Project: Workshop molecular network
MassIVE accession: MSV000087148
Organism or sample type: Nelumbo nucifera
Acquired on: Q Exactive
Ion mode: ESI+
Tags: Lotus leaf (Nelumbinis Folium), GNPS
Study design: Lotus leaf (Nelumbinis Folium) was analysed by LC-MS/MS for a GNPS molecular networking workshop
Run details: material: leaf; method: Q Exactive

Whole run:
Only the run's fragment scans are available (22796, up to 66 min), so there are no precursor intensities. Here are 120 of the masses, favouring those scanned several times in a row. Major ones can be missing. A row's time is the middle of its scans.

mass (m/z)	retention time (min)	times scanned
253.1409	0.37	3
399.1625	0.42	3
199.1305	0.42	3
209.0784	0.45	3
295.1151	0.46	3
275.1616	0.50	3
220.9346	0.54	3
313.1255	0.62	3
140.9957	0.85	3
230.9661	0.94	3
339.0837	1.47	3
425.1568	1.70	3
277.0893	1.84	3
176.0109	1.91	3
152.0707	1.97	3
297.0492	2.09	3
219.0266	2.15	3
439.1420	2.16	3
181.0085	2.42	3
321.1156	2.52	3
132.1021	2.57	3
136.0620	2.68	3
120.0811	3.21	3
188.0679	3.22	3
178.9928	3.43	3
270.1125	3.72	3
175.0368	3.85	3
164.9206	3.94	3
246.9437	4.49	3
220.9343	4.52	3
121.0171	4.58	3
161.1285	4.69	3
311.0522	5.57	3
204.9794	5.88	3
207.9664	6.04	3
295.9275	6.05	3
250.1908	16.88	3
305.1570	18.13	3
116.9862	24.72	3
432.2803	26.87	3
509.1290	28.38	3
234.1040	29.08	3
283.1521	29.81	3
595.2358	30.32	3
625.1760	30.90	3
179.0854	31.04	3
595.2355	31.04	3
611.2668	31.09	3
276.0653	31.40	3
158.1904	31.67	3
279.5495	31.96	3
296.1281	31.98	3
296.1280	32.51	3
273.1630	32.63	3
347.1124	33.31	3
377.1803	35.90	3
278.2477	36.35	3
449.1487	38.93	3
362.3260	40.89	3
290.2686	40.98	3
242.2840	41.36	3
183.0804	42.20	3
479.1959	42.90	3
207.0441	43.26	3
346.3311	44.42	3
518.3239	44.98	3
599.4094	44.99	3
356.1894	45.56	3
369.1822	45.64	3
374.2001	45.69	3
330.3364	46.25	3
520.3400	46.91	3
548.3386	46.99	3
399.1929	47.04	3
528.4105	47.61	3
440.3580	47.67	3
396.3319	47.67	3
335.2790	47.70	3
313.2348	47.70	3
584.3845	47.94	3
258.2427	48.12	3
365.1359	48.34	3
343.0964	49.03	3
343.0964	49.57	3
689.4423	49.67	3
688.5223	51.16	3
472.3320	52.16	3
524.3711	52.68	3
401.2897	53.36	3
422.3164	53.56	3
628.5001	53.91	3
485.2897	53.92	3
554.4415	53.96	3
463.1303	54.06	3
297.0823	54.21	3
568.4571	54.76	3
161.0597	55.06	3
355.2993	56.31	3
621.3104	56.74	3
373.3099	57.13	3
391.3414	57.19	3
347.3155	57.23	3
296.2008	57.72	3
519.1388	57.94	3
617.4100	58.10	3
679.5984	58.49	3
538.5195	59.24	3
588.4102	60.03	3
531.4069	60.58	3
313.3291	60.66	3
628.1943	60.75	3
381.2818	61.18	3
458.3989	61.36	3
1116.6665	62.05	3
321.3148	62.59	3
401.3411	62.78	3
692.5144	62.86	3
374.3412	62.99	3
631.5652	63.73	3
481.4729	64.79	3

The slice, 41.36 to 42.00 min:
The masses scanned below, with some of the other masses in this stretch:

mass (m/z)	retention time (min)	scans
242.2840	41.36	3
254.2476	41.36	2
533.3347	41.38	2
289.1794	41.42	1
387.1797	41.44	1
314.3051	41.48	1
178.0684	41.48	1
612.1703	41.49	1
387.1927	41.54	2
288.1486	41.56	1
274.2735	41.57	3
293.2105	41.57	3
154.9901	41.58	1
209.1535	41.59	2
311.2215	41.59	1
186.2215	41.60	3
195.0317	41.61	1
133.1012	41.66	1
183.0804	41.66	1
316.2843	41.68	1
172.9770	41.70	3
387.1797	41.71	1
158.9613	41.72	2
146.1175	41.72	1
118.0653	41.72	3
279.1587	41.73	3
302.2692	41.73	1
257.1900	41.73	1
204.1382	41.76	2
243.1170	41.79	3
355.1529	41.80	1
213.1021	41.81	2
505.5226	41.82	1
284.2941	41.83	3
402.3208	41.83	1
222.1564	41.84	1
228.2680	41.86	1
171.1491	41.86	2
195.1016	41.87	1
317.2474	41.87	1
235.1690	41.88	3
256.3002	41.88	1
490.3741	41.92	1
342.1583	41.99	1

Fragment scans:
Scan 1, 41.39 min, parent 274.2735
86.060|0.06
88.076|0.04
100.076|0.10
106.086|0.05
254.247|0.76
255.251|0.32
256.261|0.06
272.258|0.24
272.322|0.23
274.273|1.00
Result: The ion is C16H36NO2+.

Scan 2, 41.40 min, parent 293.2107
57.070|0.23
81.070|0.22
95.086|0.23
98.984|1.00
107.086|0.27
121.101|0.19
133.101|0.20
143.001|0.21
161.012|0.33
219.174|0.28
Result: The ion is C18H29O3+.
Assigned peaks: 219.174 C15H23O+; 133.101 C10H13+; 121.101 C9H13+; 107.086 C8H11+; 95.086 C7H11+; 81.070 C6H9+; 57.070 C4H9+

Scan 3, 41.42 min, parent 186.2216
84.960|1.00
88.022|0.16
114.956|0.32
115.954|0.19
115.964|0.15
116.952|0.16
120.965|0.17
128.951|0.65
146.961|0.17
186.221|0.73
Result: Likely inorganic or metal-containing ion.

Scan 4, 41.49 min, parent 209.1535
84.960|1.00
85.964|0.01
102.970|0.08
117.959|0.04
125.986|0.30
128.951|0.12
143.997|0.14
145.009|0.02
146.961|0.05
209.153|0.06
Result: Best ion formula, uncertain: C13H21O2+. This spectrum alone may not be enough to confirm it. Some main peaks are unassigned, so the spectrum may be mixed.

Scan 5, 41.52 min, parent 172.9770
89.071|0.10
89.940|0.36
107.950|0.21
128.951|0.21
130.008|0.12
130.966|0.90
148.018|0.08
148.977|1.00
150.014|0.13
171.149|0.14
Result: Likely inorganic or metal-containing ion.

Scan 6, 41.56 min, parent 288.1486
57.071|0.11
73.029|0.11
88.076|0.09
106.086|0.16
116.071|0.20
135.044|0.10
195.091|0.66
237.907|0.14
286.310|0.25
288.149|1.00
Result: [M+H]+ of C19H17N3; a weak lead is C.I. Basic Red 9, N=C1C=CC(=C(c2ccc(N)cc2)c2ccc(N)cc2)C=C1 or something close to it.

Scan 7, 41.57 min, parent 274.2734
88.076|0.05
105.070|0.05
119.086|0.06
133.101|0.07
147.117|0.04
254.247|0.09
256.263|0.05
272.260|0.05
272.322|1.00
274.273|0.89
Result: The ion is C16H36NO2+. This scan alone may not settle the call.

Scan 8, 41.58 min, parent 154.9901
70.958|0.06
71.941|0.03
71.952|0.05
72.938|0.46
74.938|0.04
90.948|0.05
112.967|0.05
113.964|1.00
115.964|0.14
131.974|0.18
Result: Likely inorganic or metal-containing ion.

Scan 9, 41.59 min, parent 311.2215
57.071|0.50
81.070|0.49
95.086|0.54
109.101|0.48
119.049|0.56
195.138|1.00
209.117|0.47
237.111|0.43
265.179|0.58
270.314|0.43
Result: The ion is C18H31O4+.
Assigned peaks: 265.179 C16H25O3+; 209.117 C12H17O3+; 195.138 C12H19O2+; 119.049 C8H7O+; 109.101 C8H13+; 95.086 C7H11+; 81.070 C6H9+; 57.071 C4H9+

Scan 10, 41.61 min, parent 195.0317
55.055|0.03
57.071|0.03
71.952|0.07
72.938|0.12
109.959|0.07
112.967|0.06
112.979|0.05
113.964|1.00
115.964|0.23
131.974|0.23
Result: Likely inorganic or metal-containing ion.

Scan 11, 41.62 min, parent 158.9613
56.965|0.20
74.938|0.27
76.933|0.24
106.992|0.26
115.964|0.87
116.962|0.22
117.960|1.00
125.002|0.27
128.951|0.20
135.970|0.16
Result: Likely salt cluster ion.

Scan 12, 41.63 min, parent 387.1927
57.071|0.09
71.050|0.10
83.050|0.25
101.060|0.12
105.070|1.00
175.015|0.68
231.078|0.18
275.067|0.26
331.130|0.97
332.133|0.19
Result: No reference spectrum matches. No confident formula. Losses from the precursor: C4H8 to 331.130. Low-mass fragments fit 105.070 C8H9+, 101.060 C5H9O2+, 83.050 C5H7O+, 71.050 C4H7O+.

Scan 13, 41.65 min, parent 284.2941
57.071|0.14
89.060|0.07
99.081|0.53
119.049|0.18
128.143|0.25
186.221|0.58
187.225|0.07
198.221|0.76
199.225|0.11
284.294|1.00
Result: Ion C18H38NO+, likely [M+H]+ of C18H37NO; structure open.
Assigned peaks: 284.294 C18H38NO+ precursor; 198.221 C13H28N+; 186.221 C12H28N+; 128.143 C8H18N+; 99.081 C6H11O+; 57.071 C4H9+

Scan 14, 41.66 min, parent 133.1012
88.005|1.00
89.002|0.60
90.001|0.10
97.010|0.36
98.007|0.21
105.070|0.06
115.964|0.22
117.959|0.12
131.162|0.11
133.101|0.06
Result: The ion is C10H13+. Possibly formed in the source. Some main peaks are unassigned, so the spectrum may be mixed.

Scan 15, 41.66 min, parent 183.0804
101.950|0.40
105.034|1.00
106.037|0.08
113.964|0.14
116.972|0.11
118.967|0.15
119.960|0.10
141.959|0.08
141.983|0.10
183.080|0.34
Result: Ion C13H11O+, likely [M+H]+ of C13H10O; structure open. Likely class: Benzene and substituted derivatives.
Possible structures for C13H10O [M+H]+ (probability): Benzophenone, O=C(c1ccccc1)c1ccccc1, p=0.34; not listed, p=0.66
Assigned peaks: 183.080 C13H11O+ precursor; 105.034 C7H5O+

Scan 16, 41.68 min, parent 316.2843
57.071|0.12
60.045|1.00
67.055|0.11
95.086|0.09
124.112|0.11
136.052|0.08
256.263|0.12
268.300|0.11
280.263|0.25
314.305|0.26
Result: Ion C18H38NO3+, likely [M+H]+ of C18H37NO3; structure open.
Assigned peaks: 280.263 C18H34NO+; 124.112 C8H14N+; 95.086 C7H11+; 67.055 C5H7+; 60.045 C2H6NO+; 57.071 C4H9+

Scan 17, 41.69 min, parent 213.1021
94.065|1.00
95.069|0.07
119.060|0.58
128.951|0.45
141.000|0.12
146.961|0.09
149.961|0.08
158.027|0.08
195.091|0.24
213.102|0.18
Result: [M+H]+ of C13H12N2O, probably 1,3-Diphenylurea, O=C(Nc1ccccc1)Nc1ccccc1. Likely class: Benzene and substituted derivatives.
Possible structures for C13H12N2O [M+H]+ (probability): 1,3-Diphenylurea, O=C(Nc1ccccc1)Nc1ccccc1, p=0.73; not listed, p=0.27
Assigned peaks: 213.102 C13H13N2O+ precursor; 195.091 C13H11N2+; 119.060 C7H7N2+; 94.065 C6H8N+ from *Nc1ccccc1

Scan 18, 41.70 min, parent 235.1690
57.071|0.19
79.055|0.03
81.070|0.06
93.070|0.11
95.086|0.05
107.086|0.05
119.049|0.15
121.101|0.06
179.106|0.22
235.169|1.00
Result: Ion C15H23O2+, likely [M+H]+ of C15H22O2; structure open.
Possible structures for C15H22O2 [M+H]+ (probability): 3,5-Ditert-butyl-4-hydroxybenzaldehyde, CC(C)(C)c1cc(C=O)cc(C(C)(C)C)c1O, p=0.16; 3,5-Di-tert-butylsalicylaldehyde, CC(C)(C)c1cc(C=O)c(O)c(C(C)(C)C)c1, p=0.05; 3,5-Di-tert-butylbenzoic acid, CC(C)(C)c1cc(C(=O)O)cc(C(C)(C)C)c1, p=0.04; not listed, p=0.75
Assigned peaks: 235.169 C15H23O2+ precursor; 179.106 C11H15O2+; 121.101 C9H13+; 119.049 C8H7O+; 107.086 C8H11+; 95.086 C7H11+; 93.070 C7H9+; 81.070 C6H9+; 79.055 C6H7+; 57.071 C4H9+

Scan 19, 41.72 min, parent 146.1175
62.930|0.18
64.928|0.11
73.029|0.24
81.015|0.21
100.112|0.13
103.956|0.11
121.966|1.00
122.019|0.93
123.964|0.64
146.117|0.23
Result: Best ion formula, uncertain: C7H16NO2+. Some main peaks are unassigned, so the spectrum may be mixed.

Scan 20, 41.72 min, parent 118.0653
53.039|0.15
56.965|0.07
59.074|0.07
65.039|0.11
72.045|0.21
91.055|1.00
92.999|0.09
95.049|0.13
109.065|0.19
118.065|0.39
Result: The ion is C8H8N+.
Assigned peaks: 118.065 C8H8N+ precursor; 91.055 C7H7+; 65.039 C5H5+; 53.039 C4H5+

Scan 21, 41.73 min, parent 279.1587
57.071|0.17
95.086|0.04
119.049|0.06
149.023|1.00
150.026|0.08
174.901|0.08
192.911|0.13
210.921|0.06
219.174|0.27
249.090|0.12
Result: Ion C16H23O4+, likely [M+H]+ of C16H22O4; structure open. Likely class: Benzene and substituted derivatives.
Possible structures for C16H22O4 [M+H]+ (probability): Dibutyl phthalate, CCCCOC(=O)c1ccccc1C(=O)OCCCC, p=0.18; Diisobutyl phthalate, CC(C)COC(=O)c1ccccc1C(=O)OCC(C)C, p=0.06; MEHP, CCCCC(CC)COC(=O)c1ccccc1C(=O)O, p=0.03; not listed, p=0.73
Assigned peaks: 149.023 C8H5O3+; 119.049 C8H7O+; 95.086 C7H11+; 57.071 C4H9+

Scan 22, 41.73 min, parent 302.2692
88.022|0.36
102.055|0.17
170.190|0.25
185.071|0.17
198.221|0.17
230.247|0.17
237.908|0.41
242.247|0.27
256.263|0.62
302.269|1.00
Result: Best ion formula, uncertain: C17H36NO3+.

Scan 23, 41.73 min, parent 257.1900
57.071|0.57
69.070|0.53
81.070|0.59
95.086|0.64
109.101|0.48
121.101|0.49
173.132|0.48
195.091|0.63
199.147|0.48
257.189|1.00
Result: The ion is C18H25O+.
Assigned peaks: 257.189 C18H25O+ precursor; 199.147 C15H19+; 173.132 C13H17+; 121.101 C9H13+; 109.101 C8H13+; 95.086 C7H11+; 81.070 C6H9+; 69.070 C5H9+; 57.071 C4H9+

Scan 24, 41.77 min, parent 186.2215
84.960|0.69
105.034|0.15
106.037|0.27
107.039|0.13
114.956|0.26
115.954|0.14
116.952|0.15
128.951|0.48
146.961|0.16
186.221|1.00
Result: Likely inorganic or metal-containing ion.

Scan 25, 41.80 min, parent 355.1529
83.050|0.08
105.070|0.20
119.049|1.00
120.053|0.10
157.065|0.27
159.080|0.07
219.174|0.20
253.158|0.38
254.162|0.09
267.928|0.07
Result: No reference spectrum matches. Ranked ion formulas (unconfirmed): C21H23O5+, score 0.28. Low-mass fragments fit 159.080 C11H11O+, 157.065 C11H9O+, 105.070 C8H9+, 83.050 C5H7O+.

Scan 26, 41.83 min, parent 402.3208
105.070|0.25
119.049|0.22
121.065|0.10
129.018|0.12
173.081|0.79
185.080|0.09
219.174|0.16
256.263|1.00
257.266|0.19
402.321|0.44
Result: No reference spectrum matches. Ranked ion formulas (unconfirmed): C22H44NO5+, score 0.76. Under C22H44NO5+: peaks explained: 256.263 C16H34NO+, 219.174 C15H23O+, 185.080 C9H13O4+, 173.081 C8H13O4+, 129.018 C5H5O4+, 121.065 C8H9O+, 119.049 C8H7O+, 105.070 C8H9+. Losses from the precursor: C6H10O4 to 256.263.

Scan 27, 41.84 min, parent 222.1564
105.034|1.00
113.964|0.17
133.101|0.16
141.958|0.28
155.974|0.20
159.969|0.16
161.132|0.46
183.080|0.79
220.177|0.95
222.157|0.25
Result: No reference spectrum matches. No confident formula.

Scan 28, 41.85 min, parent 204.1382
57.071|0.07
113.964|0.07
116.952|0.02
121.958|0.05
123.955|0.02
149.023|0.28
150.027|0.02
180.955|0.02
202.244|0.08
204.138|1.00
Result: Best ion formula, uncertain: C13H18NO+.

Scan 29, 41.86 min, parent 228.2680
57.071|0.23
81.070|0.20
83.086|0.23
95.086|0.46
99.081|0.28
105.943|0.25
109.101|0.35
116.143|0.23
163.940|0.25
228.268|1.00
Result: The ion is C15H34N+.

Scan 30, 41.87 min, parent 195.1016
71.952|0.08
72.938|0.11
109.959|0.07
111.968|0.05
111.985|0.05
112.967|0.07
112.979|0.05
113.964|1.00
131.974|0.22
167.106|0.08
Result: Best ion formula, uncertain: C11H15O3+. This spectrum alone may not be enough to confirm it. Some main peaks are unassigned, so the spectrum may be mixed.

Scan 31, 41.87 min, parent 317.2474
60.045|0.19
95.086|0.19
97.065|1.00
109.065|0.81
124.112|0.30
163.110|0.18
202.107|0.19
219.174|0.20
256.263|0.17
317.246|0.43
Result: Ion C21H33O2+, likely [M+H]+ of C21H32O2; structure open.
Possible structures for C21H32O2 [M+H]+ (probability): 20-hydroxypregn-4-en-3-one, CC(O)C1CCC2C3CCC4=CC(=O)CCC4(C)C3CCC12C, p=0.09; Calusterone, CC1CC2=CC(=O)CCC2(C)C2CCC3(C)C(CCC3(C)O)C12, p=0.07; not listed, p=0.84
Assigned peaks: 317.246 C21H33O2+ precursor; 219.174 C15H23O+; 109.065 C7H9O+; 97.065 C6H9O+; 95.086 C7H11+

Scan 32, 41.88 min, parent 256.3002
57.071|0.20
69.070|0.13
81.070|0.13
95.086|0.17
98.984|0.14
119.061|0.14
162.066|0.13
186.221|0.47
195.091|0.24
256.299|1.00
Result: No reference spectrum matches. No confident formula.

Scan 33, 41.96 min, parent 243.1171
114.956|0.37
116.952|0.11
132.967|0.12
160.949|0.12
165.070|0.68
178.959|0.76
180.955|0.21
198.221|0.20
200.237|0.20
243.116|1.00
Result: Best ion formula, uncertain: C19H15+. This spectrum alone may not be enough to confirm it.

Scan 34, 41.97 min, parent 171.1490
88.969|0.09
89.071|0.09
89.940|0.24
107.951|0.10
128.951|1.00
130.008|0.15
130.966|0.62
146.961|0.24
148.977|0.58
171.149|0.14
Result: Best ion formula, uncertain: C9H19N2O+. This spectrum alone may not be enough to confirm it. Some main peaks are unassigned, so the spectrum may be mixed.

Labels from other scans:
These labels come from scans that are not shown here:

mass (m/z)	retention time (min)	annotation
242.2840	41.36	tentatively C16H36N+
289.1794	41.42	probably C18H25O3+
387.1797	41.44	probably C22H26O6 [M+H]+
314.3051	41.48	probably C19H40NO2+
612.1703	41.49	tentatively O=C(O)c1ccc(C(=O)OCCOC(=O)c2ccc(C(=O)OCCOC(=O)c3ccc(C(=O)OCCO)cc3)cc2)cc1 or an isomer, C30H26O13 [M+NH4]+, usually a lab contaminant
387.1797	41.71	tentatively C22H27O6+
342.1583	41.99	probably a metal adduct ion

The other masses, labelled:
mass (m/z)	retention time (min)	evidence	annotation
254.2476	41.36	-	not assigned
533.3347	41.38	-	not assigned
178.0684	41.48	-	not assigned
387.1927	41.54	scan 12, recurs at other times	not assigned (perhaps background, or a peak's tail)
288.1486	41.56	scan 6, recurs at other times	tentatively C.I. Basic Red 9 or an isomer, C19H17N3 [M+H]+, usually a lab contaminant (perhaps background, or a peak's tail)
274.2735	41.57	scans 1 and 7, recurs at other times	probably C16H36NO2+ (perhaps background, or a peak's tail)
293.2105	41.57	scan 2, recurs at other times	C18H29O3+ (perhaps background, or a peak's tail)
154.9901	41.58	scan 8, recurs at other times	probably an inorganic or metal-containing ion (perhaps background, or a peak's tail)
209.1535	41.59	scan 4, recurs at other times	tentatively C13H21O2+ (the spectrum may be mixed) (perhaps background, or a peak's tail)
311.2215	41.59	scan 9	C18H31O4+
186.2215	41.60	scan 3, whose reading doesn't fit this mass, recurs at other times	not assigned (perhaps background, or a peak's tail)
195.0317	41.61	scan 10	probably an inorganic or metal-containing ion
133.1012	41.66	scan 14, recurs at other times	probably C10H13+ (the spectrum may be mixed) (perhaps background, or a peak's tail)
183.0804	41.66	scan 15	probably C13H10O [M+H]+
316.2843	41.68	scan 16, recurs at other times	probably C18H37NO3 [M+H]+ (perhaps background, or a peak's tail)
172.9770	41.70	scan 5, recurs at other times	probably an inorganic or metal-containing ion (perhaps background, or a peak's tail)
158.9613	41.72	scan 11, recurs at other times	probably a salt cluster ion (perhaps background, or a peak's tail)
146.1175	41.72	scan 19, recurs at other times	tentatively C7H16NO2+ (the spectrum may be mixed) (perhaps background, or a peak's tail)
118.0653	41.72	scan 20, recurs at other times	C8H8N+ (perhaps background, or a peak's tail)
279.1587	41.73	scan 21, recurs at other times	probably C16H22O4 [M+H]+ (perhaps background, or a peak's tail)
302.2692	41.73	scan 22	tentatively C17H36NO3+
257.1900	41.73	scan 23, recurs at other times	C18H25O+ (perhaps background, or a peak's tail)
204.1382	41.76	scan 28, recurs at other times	tentatively C13H18NO+ (perhaps background, or a peak's tail)
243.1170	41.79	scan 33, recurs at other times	tentatively C19H15+ (perhaps background, or a peak's tail)
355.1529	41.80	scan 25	not assigned
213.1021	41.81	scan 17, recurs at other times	likely 1,3-Diphenylurea, C13H12N2O [M+H]+, usually a lab contaminant (perhaps background, or a peak's tail)
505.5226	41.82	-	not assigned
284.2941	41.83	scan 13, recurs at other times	probably C18H37NO [M+H]+ (perhaps background, or a peak's tail)
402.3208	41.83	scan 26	not assigned
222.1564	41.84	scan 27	not assigned
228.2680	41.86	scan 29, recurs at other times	probably C15H34N+ (perhaps background, or a peak's tail)
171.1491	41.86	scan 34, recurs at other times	tentatively C9H19N2O+ (the spectrum may be mixed) (perhaps background, or a peak's tail)
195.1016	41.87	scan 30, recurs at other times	tentatively C11H15O3+ (the spectrum may be mixed) (perhaps background, or a peak's tail)
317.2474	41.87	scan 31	probably C21H32O2 [M+H]+
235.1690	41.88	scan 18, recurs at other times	probably C15H22O2 [M+H]+ (perhaps background, or a peak's tail)
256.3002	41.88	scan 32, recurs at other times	not assigned (perhaps background, or a peak's tail)
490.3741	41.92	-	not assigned